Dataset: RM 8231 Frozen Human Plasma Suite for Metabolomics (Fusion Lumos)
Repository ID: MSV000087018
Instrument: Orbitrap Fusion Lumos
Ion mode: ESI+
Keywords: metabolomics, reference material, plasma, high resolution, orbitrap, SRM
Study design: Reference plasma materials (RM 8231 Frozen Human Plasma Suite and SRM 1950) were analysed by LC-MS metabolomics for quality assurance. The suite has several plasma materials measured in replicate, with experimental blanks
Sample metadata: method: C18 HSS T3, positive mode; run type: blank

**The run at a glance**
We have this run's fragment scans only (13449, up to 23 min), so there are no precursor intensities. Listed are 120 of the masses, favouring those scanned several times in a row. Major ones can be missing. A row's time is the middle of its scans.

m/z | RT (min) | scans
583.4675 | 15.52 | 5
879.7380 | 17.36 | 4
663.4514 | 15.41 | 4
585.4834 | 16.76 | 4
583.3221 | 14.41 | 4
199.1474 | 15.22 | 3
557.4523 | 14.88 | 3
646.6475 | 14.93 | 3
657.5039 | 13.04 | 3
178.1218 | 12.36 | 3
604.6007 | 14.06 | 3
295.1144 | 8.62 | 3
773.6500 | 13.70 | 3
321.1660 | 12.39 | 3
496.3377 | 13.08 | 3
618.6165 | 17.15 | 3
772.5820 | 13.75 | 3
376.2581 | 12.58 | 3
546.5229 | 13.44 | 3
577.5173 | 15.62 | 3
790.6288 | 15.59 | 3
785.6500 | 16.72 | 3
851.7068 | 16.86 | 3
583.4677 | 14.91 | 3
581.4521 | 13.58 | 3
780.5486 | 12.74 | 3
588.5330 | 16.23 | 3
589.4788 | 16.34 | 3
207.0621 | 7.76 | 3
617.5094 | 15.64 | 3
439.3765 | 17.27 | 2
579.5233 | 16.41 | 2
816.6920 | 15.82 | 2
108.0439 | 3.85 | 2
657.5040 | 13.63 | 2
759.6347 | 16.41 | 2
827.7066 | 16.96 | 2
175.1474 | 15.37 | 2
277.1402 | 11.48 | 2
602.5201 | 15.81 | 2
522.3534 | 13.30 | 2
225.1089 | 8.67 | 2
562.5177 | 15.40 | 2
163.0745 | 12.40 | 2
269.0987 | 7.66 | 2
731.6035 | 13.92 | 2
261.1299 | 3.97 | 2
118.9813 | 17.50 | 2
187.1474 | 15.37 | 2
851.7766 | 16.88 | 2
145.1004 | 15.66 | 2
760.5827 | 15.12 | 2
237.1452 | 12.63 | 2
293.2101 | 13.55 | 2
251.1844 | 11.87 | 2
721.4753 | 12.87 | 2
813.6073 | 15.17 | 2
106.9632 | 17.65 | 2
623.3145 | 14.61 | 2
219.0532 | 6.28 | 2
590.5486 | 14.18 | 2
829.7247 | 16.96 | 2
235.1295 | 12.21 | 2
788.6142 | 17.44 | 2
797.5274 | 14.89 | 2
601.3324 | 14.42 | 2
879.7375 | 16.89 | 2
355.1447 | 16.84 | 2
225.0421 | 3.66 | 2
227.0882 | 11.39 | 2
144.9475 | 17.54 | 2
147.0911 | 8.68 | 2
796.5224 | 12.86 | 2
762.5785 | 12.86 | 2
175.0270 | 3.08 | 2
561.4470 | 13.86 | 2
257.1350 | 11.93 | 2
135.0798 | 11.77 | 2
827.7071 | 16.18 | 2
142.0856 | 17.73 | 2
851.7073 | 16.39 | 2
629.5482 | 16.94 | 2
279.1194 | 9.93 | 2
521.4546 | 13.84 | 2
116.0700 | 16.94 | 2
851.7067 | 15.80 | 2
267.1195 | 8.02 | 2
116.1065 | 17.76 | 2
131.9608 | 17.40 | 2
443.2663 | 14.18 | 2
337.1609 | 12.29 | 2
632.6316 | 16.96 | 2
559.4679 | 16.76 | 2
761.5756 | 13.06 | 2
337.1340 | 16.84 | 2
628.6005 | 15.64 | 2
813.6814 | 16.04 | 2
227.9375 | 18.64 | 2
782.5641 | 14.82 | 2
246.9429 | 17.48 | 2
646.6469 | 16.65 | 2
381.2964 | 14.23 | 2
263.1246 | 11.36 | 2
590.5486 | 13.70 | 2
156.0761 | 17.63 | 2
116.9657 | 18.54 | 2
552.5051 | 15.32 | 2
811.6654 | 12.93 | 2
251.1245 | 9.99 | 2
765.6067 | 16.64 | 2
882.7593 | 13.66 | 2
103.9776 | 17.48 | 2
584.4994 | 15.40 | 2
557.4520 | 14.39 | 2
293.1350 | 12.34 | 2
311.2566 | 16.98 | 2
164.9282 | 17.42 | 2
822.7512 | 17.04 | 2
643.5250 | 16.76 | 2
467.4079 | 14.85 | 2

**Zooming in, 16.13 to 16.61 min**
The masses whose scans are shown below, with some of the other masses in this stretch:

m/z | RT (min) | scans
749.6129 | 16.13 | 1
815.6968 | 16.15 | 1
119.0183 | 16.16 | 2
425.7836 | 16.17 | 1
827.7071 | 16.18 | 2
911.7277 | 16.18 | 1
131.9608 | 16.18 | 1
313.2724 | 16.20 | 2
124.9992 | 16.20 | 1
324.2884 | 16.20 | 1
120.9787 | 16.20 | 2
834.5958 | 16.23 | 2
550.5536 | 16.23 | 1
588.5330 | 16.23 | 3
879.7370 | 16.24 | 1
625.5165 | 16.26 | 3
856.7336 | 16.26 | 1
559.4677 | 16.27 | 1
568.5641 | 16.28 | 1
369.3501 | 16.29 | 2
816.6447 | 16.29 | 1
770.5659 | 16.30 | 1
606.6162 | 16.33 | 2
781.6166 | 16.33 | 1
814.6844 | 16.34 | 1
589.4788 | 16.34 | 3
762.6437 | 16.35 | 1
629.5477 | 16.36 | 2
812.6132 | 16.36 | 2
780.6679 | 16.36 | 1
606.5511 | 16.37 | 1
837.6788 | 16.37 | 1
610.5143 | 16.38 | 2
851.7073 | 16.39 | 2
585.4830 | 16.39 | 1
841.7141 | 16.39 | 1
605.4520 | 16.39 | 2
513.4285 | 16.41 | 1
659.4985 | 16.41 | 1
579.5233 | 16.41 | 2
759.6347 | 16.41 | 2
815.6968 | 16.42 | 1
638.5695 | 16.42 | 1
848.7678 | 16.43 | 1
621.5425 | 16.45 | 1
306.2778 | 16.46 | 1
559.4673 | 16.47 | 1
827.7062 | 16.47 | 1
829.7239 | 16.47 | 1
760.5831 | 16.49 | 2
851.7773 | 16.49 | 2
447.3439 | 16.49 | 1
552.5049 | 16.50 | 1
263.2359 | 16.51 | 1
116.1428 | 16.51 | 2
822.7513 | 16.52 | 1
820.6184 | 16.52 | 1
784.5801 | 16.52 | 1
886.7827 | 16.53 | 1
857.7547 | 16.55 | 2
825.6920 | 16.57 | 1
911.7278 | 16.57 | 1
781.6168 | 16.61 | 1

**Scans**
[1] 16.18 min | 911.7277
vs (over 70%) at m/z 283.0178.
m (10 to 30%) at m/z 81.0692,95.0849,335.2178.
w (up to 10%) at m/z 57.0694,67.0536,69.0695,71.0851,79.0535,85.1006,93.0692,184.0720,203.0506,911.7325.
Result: By mass alone: 95.0849 C7H11+, 93.0692 C7H9+, 85.1006 C6H13+, 81.0692 C6H9+, 79.0535 C6H7+, 71.0851 C5H11+, 69.0695 C5H9+, 67.0536 C5H7+, 57.0694 C4H9+.

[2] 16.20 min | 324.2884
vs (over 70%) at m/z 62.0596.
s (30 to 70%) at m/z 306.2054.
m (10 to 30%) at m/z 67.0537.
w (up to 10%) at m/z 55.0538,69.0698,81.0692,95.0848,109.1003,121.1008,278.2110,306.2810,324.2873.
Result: Fragments are those of a N-acylethanolamine. Mass fits NAE 18:2, C20H37NO2, as [M+H]+. The chain is known only by its carbons and double bonds.
Fragment ions:
- 324.2873 C20H38NO2+ (precursor)
- 109.1003 C8H13+
- 95.0848 C7H11+
- 81.0692 C6H9+
- 69.0698 C5H9+
- 67.0537 C5H7+
- 62.0596 C2H8NO+
- 55.0538 C4H7+

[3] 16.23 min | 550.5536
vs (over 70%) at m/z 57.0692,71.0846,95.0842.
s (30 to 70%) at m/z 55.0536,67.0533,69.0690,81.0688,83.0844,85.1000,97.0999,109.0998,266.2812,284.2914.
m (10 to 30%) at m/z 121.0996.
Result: C36H72NO2+; most likely C36H71NO2 as [M+H]+. No structure assigned. (p = 0.74).
Fragment ions:
- 266.2812 C18H36N+
- 121.0996 C9H13+
- 109.0998 C8H13+
- 97.0999 C7H13+
- 95.0842 C7H11+
- 85.1000 C6H13+
- 83.0844 C6H11+
- 81.0688 C6H9+
- 71.0846 C5H11+
- 69.0690 C5H9+
- 67.0533 C5H7+
- 57.0692 C4H9+
- 55.0536 C4H7+

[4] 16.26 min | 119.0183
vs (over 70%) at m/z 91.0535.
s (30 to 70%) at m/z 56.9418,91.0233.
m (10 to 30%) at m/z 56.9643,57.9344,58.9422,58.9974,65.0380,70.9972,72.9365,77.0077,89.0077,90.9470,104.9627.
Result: Likely inorganic or metal-containing ion. A better scan would help confirm this. (p = 0.78)

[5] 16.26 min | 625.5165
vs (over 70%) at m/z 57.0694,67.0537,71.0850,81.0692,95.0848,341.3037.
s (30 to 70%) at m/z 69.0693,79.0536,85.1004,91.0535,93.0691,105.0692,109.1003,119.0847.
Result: C41H69O4+; most likely C41H70O5 as [M+H-H2O]+. No structure assigned. (p = 0.88). Likely class: Glycerolipids.
Fragment ions:
- 341.3037 C21H41O3+
- 119.0847 C9H11+
- 109.1003 C8H13+
- 105.0692 C8H9+
- 95.0848 C7H11+
- 93.0691 C7H9+
- 91.0535 C7H7+
- 85.1004 C6H13+
- 81.0692 C6H9+
- 79.0536 C6H7+
- 71.0850 C5H11+
- 69.0693 C5H9+
- 67.0537 C5H7+
- 57.0694 C4H9+

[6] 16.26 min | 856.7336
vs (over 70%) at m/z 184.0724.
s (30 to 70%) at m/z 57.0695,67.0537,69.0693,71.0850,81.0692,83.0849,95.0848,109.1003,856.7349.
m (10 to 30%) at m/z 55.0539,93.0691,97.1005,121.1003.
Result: By mass alone: 121.1003 C9H13+, 109.1003 C8H13+, 97.1005 C7H13+, 95.0848 C7H11+, 93.0691 C7H9+, 83.0849 C6H11+, 81.0692 C6H9+, 71.0850 C5H11+, 69.0693 C5H9+, 67.0537 C5H7+, 57.0695 C4H9+, 55.0539 C4H7+.

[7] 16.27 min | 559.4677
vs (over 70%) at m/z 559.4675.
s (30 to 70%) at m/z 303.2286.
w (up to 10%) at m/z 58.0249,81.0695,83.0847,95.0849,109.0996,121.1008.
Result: Ion formula probably C34H64NaO4+. (p = 0.51).
Fragment ions:
- 559.4675 C34H64NaO4+ (precursor)
- 303.2286 C20H31O2+
- 121.1008 C9H13+
- 109.0996 C8H13+
- 95.0849 C7H11+
- 83.0847 C6H11+
- 81.0695 C6H9+

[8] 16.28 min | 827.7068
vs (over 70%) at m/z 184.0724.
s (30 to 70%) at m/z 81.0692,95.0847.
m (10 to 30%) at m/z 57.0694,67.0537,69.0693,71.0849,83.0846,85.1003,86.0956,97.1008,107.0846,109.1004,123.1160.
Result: By mass alone: 123.1160 C9H15+, 109.1004 C8H13+, 107.0846 C8H11+, 97.1008 C7H13+, 95.0847 C7H11+, 86.0956 C5H12N+, 85.1003 C6H13+, 83.0846 C6H11+, 81.0692 C6H9+, 71.0849 C5H11+, 69.0693 C5H9+, 67.0537 C5H7+, 57.0694 C4H9+.

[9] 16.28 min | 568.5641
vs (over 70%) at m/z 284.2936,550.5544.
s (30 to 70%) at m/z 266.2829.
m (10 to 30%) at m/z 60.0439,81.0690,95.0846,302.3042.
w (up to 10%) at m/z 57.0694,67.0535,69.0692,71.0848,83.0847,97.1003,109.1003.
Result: Likely the lipid Cer 36:0;O2 (C36H73NO3, [M+H]+). (p = 0.80).
Fragment ions:
- 302.3042 C18H40NO2+
- 284.2936 C18H38NO+
- 266.2829 C18H36N+
- 109.1003 C8H13+
- 97.1003 C7H13+
- 95.0846 C7H11+
- 83.0847 C6H11+
- 81.0690 C6H9+
- 71.0848 C5H11+
- 69.0692 C5H9+
- 67.0535 C5H7+
- 60.0439 C2H6NO+
- 57.0694 C4H9+

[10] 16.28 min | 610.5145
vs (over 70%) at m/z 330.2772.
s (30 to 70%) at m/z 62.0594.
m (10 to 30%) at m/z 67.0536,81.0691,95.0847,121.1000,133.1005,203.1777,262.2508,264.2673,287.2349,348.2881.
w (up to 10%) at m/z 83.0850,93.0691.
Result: Ion formula probably C38H69NNaO3+. This ion alone may not settle the call. (p = 0.81).
Fragment ions:
- 348.2881 C22H38NO2+
- 330.2772 C22H36NO+
- 287.2349 C20H31O+
- 264.2673 C18H34N+
- 262.2508 C18H32N+
- 203.1777 C15H23+
- 133.1005 C10H13+
- 121.1000 C9H13+
- 95.0847 C7H11+
- 93.0691 C7H9+
- 83.0850 C6H11+
- 81.0691 C6H9+
- 67.0536 C5H7+
- 62.0594 C2H8NO+

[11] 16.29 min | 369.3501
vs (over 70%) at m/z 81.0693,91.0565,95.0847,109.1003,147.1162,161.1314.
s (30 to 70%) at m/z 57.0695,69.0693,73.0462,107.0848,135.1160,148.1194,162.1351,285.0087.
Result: The ion is C27H45+. (p = 0.99). Likely class: Steroids and steroid derivatives.
Fragment ions:
- 161.1314 C12H17+
- 147.1162 C11H15+
- 135.1160 C10H15+
- 109.1003 C8H13+
- 107.0848 C8H11+
- 95.0847 C7H11+
- 81.0693 C6H9+
- 69.0693 C5H9+
- 57.0695 C4H9+

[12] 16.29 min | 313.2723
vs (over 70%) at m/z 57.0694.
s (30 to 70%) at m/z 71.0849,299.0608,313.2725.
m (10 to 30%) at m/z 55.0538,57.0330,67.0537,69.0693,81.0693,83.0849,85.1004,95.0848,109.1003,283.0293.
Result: Tentatively the lipid MG 16:0 (C19H38O4, [M+H-H2O]+). (p = 0.63).
Fragment ions:
- 313.2725 C19H37O3+ (precursor)
- 109.1003 C8H13+
- 95.0848 C7H11+
- 85.1004 C6H13+
- 83.0849 C6H11+
- 81.0693 C6H9+
- 71.0849 C5H11+
- 69.0693 C5H9+
- 67.0537 C5H7+
- 57.0694 C4H9+
- 57.0330 C3H5O+
- 55.0538 C4H7+

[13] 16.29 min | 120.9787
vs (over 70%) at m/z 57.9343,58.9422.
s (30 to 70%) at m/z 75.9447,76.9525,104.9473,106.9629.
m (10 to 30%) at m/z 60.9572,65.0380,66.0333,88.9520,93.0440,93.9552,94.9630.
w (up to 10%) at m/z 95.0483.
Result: Likely inorganic or metal-containing ion. (p = 0.80)

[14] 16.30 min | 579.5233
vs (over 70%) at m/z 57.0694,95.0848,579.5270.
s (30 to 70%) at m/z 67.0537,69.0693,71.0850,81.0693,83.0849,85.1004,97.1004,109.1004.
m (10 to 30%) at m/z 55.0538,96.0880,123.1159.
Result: Tentative formulas, best first: C39H67N2O+ 0.13. By mass alone: 123.1159 C9H15+, 109.1004 C8H13+, 97.1004 C7H13+, 95.0848 C7H11+, 85.1004 C6H13+, 83.0849 C6H11+, 81.0693 C6H9+, 71.0850 C5H11+, 69.0693 C5H9+, 67.0537 C5H7+, 57.0694 C4H9+, 55.0538 C4H7+.

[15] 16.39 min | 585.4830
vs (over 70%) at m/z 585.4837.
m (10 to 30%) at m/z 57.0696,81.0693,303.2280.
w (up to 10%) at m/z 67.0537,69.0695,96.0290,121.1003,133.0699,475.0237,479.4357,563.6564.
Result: C36H66NaO4+; most likely C36H66O4 as [M+Na]+. No structure assigned. (p = 0.74). Likely class: Glycerolipids.
Fragment ions:
- 585.4837 C36H66NaO4+ (precursor)
- 303.2280 C18H32NaO2+
- 121.1003 C9H13+
- 81.0693 C6H9+
- 69.0695 C5H9+
- 67.0537 C5H7+
- 57.0696 C4H9+

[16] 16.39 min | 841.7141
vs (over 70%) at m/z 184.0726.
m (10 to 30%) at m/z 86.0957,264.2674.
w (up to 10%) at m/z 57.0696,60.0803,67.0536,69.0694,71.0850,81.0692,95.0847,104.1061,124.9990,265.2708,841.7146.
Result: [M+H]+ of SM 44:2;O2, C49H97N2O6P (rule-based lipid annotation).
Fragment ions:
- 841.7146 C49H98N2O6P+ (precursor)
- 264.2674 C18H34N+
- 184.0726 C5H15NO4P+
- 124.9990 C2H6O4P+
- 95.0847 C7H11+
- 86.0957 C5H12N+
- 81.0692 C6H9+
- 71.0850 C5H11+
- 69.0694 C5H9+
- 67.0536 C5H7+

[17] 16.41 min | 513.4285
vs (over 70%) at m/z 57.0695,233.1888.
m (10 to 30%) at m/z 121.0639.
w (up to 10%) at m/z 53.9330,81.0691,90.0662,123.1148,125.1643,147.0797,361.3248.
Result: Ion formula probably C34H57O3+. (p = 0.69).
Fragment ions:
- 233.1888 C16H25O+
- 147.0797 C10H11O+
- 121.0639 C8H9O+
- 81.0691 C6H9+
- 57.0695 C4H9+
Chance of each structure for C34H56O3 [M+H]+:
- 12% CCC(=O)OC(CCC(C)(C)C)C(C)C1CCC2(C)C3=CC(=O)C4CC(C)C(C)CC4(C)C3CCC12C
- 4% CC1CC2C(=O)C=C3C(CCC4(C)C(C5(C)OC(C)(C)OC5CCC(C)(C)C)CCC34C)C2(C)CC1C
- 84% other

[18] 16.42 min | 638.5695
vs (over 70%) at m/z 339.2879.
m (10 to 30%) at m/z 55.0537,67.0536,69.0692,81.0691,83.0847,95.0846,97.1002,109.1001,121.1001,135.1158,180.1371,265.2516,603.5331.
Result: Lipid: DG 18:1_18:1 (C39H72O5, [M+NH4]+).
Fragment ions:
- 339.2879 C21H39O3+
- 265.2516 C18H33O+
- 180.1371 C11H18NO+
- 135.1158 C10H15+
- 121.1001 C9H13+
- 109.1001 C8H13+
- 97.1002 C7H13+
- 95.0846 C7H11+
- 83.0847 C6H11+
- 81.0691 C6H9+
- 69.0692 C5H9+
- 67.0536 C5H7+
- 55.0537 C4H7+

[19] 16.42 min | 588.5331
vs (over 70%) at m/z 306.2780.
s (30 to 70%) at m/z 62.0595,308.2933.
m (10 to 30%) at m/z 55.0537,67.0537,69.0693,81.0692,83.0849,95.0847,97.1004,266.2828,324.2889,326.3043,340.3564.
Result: C38H70NO3+; most likely C38H69NO3 as [M+H]+. No structure assigned. (p = 0.86). Likely class: Fatty Acyls.
Fragment ions:
- 308.2933 C20H38NO+
- 306.2780 C20H36NO+
- 266.2828 C18H36N+
- 97.1004 C7H13+
- 95.0847 C7H11+
- 83.0849 C6H11+
- 81.0692 C6H9+
- 69.0693 C5H9+
- 67.0537 C5H7+
- 62.0595 C2H8NO+
- 55.0537 C4H7+
Chance of each structure for C38H69NO3 [M+H]+:
- 19% CCCCCC=CCC=CCCCCCCCC(=O)NCCOC(=O)CCCCCCCC=CCCCCCCCC (in silico)
- 81% other

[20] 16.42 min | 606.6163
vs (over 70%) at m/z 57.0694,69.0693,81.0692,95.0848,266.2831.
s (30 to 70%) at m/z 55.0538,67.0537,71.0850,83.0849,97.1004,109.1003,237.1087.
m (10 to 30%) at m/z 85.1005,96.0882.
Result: The ion is C40H80NO2+. (p = 0.94).
Fragment ions:
- 266.2831 C18H36N+
- 109.1003 C8H13+
- 97.1004 C7H13+
- 95.0848 C7H11+
- 85.1005 C6H13+
- 83.0849 C6H11+
- 81.0692 C6H9+
- 71.0850 C5H11+
- 69.0693 C5H9+
- 67.0537 C5H7+
- 57.0694 C4H9+
- 55.0538 C4H7+

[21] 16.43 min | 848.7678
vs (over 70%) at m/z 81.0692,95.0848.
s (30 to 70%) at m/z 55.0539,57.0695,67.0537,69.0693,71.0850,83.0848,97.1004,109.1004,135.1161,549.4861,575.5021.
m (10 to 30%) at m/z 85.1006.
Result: triacylglycerol; TG 50:2; C53H98O6; [M+NH4]+.
Fragment ions:
- 135.1161 C10H15+
- 109.1004 C8H13+
- 97.1004 C7H13+
- 95.0848 C7H11+
- 85.1006 C6H13+
- 83.0848 C6H11+
- 81.0692 C6H9+
- 71.0850 C5H11+
- 69.0693 C5H9+
- 67.0537 C5H7+
- 57.0695 C4H9+
- 55.0539 C4H7+

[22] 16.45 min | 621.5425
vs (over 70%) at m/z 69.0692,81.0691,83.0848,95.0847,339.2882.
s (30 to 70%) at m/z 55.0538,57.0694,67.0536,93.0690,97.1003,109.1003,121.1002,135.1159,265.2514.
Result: Elutes with scan 18, and together they fit one molecule, C39H72O5, as [M+NH4]+ there and [M+H]+ here. The ion is then C39H73O5+.
Fragment ions:
- 265.2514 C18H33O+
- 135.1159 C10H15+
- 121.1002 C9H13+
- 109.1003 C8H13+
- 97.1003 C7H13+
- 95.0847 C7H11+
- 93.0690 C7H9+
- 83.0848 C6H11+
- 81.0691 C6H9+
- 69.0692 C5H9+
- 67.0536 C5H7+
- 57.0694 C4H9+
- 55.0538 C4H7+

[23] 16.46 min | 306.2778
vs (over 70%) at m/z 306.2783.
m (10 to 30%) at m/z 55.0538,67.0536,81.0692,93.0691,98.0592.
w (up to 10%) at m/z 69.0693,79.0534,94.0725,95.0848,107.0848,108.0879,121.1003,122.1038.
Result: The ion is C20H36NO+. (p = 0.94).
Fragment ions:
- 306.2783 C20H36NO+ (precursor)
- 121.1003 C9H13+
- 107.0848 C8H11+
- 98.0592 C5H8NO+
- 95.0848 C7H11+
- 93.0691 C7H9+
- 81.0692 C6H9+
- 79.0534 C6H7+
- 69.0693 C5H9+
- 67.0536 C5H7+
- 55.0538 C4H7+

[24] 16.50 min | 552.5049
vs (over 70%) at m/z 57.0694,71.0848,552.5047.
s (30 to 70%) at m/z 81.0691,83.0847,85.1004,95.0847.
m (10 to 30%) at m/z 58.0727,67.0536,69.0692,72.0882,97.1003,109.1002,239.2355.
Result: By mass alone: 109.1002 C8H13+, 97.1003 C7H13+, 95.0847 C7H11+, 85.1004 C6H13+, 83.0847 C6H11+, 81.0691 C6H9+, 71.0848 C5H11+, 69.0692 C5H9+, 67.0536 C5H7+, 57.0694 C4H9+.

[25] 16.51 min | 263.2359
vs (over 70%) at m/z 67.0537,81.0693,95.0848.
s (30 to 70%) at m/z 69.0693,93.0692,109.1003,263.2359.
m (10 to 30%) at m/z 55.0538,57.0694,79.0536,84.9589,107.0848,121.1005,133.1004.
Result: The ion is C18H31O+. (p = 1.00). Likely class: Fatty Acyls.
Fragment ions:
- 263.2359 C18H31O+ (precursor)
- 133.1004 C10H13+
- 121.1005 C9H13+
- 109.1003 C8H13+
- 107.0848 C8H11+
- 95.0848 C7H11+
- 93.0692 C7H9+
- 81.0693 C6H9+
- 79.0536 C6H7+
- 69.0693 C5H9+
- 67.0537 C5H7+
- 57.0694 C4H9+
- 55.0538 C4H7+

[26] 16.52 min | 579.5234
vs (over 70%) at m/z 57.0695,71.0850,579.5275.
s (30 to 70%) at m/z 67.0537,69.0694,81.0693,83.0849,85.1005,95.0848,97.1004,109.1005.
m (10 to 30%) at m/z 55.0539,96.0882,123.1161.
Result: Tentative formulas, best first: C39H67N2O+ 0.26. By mass alone: 123.1161 C9H15+, 109.1005 C8H13+, 97.1004 C7H13+, 95.0848 C7H11+, 85.1005 C6H13+, 83.0849 C6H11+, 81.0693 C6H9+, 71.0850 C5H11+, 69.0694 C5H9+, 67.0537 C5H7+, 57.0695 C4H9+, 55.0539 C4H7+.

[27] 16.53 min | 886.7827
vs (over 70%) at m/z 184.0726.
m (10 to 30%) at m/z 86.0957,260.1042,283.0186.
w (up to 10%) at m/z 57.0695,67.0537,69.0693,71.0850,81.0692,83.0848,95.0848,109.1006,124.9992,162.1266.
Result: By mass alone: 95.0848 C7H11+, 86.0957 C5H12N+, 83.0848 C6H11+, 81.0692 C6H9+, 67.0537 C5H7+.

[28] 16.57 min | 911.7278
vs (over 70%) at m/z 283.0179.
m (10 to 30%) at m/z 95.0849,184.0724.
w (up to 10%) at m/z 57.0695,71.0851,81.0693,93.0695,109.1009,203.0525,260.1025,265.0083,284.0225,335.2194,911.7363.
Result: By mass alone: 109.1009 C8H13+, 95.0849 C7H11+, 93.0695 C7H9+, 81.0693 C6H9+, 71.0851 C5H11+, 57.0695 C4H9+.

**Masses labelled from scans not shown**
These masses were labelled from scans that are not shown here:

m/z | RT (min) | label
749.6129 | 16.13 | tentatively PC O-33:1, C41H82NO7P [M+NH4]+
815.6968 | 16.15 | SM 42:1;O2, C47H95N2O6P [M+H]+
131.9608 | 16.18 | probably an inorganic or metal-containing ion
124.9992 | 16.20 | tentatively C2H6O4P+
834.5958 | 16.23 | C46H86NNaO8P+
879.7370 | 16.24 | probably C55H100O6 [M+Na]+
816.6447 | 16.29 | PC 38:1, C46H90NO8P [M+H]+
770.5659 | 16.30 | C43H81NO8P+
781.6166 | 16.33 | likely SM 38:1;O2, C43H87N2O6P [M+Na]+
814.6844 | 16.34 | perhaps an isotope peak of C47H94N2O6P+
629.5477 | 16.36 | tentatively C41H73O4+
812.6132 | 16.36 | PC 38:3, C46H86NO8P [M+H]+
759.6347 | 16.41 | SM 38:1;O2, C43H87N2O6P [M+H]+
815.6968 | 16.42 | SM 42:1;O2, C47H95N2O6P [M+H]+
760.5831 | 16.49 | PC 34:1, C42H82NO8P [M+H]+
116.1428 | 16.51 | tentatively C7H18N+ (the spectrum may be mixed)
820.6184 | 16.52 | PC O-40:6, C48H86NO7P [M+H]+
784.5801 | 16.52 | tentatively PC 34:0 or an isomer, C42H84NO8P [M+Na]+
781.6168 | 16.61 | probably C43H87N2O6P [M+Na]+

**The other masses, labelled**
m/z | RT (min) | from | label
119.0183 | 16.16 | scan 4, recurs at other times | probably an inorganic or metal-containing ion (perhaps background, or a peak's tail)
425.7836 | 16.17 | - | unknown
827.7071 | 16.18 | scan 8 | unknown
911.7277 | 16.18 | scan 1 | unknown
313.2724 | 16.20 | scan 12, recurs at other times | tentatively MG 16:0, C19H38O4 [M+H-H2O]+ (perhaps background, or a peak's tail)
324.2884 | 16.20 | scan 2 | NAE 18:2, C20H37NO2 [M+H]+
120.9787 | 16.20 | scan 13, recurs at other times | probably an inorganic or metal-containing ion (perhaps background, or a peak's tail)
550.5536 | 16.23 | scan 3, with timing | probably [M+H-H2O]+ of the molecule that gives 568.5641 (likely Cer 36:0;O2)
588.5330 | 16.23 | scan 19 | probably C38H69NO3 [M+H]+
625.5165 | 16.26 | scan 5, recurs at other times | probably C41H70O5 [M+H-H2O]+ (perhaps background, or a peak's tail)
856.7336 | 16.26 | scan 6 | unknown
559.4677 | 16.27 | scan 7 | tentatively C34H64NaO4+
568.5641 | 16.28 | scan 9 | likely Cer 36:0;O2, C36H73NO3 [M+H]+
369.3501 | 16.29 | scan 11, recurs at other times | C27H45+ (perhaps background, or a peak's tail)
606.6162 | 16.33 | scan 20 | C40H80NO2+
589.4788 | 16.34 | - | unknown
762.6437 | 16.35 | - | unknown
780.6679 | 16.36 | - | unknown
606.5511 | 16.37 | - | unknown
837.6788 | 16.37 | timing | probably [M+Na]+ of the molecule that gives 815.6968 (SM 42:1;O2)
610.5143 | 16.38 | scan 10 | tentatively C38H69NNaO3+
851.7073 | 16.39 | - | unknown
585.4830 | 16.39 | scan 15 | probably C36H66O4 [M+Na]+
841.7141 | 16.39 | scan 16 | SM 44:2;O2, C49H97N2O6P [M+H]+
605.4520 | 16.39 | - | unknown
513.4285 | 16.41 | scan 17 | tentatively C34H57O3+
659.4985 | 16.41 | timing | probably [M+K]+ of the molecule that gives 638.5695 (DG 18:1_18:1)
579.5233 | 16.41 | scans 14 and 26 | unknown
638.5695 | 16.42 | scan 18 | DG 18:1_18:1, C39H72O5 [M+NH4]+
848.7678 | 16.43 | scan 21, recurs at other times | TG 50:2, C53H98O6 [M+NH4]+ (perhaps background, or a peak's tail)
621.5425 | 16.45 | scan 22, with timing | probably [M+H]+ of the molecule that gives 638.5695 (DG 18:1_18:1)
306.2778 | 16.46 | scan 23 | C20H36NO+
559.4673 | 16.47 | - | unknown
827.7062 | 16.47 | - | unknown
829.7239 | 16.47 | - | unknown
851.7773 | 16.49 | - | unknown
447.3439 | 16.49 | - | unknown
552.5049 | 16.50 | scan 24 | unknown
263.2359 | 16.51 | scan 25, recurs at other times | C18H31O+ (perhaps background, or a peak's tail)
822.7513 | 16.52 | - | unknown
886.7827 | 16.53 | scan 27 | unknown
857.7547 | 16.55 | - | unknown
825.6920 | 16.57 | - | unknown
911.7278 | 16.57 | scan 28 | unknown

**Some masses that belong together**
- At 16.28 min, 2 masses probably come from one molecule, likely Cer 36:0;O2 (C36H73NO3): 568.5641 [M+H]+ and 550.5536 [M+H-H2O]+.
- At 16.42 min, 2 masses probably come from one molecule, SM 42:1;O2 (C47H95N2O6P): 815.6968 [M+H]+ and 837.6788 [M+Na]+.
- At 16.42 min, 3 masses probably come from one molecule, DG 18:1_18:1 (C39H72O5): 638.5695 [M+NH4]+, 621.5425 [M+H]+ and 659.4985 [M+K]+.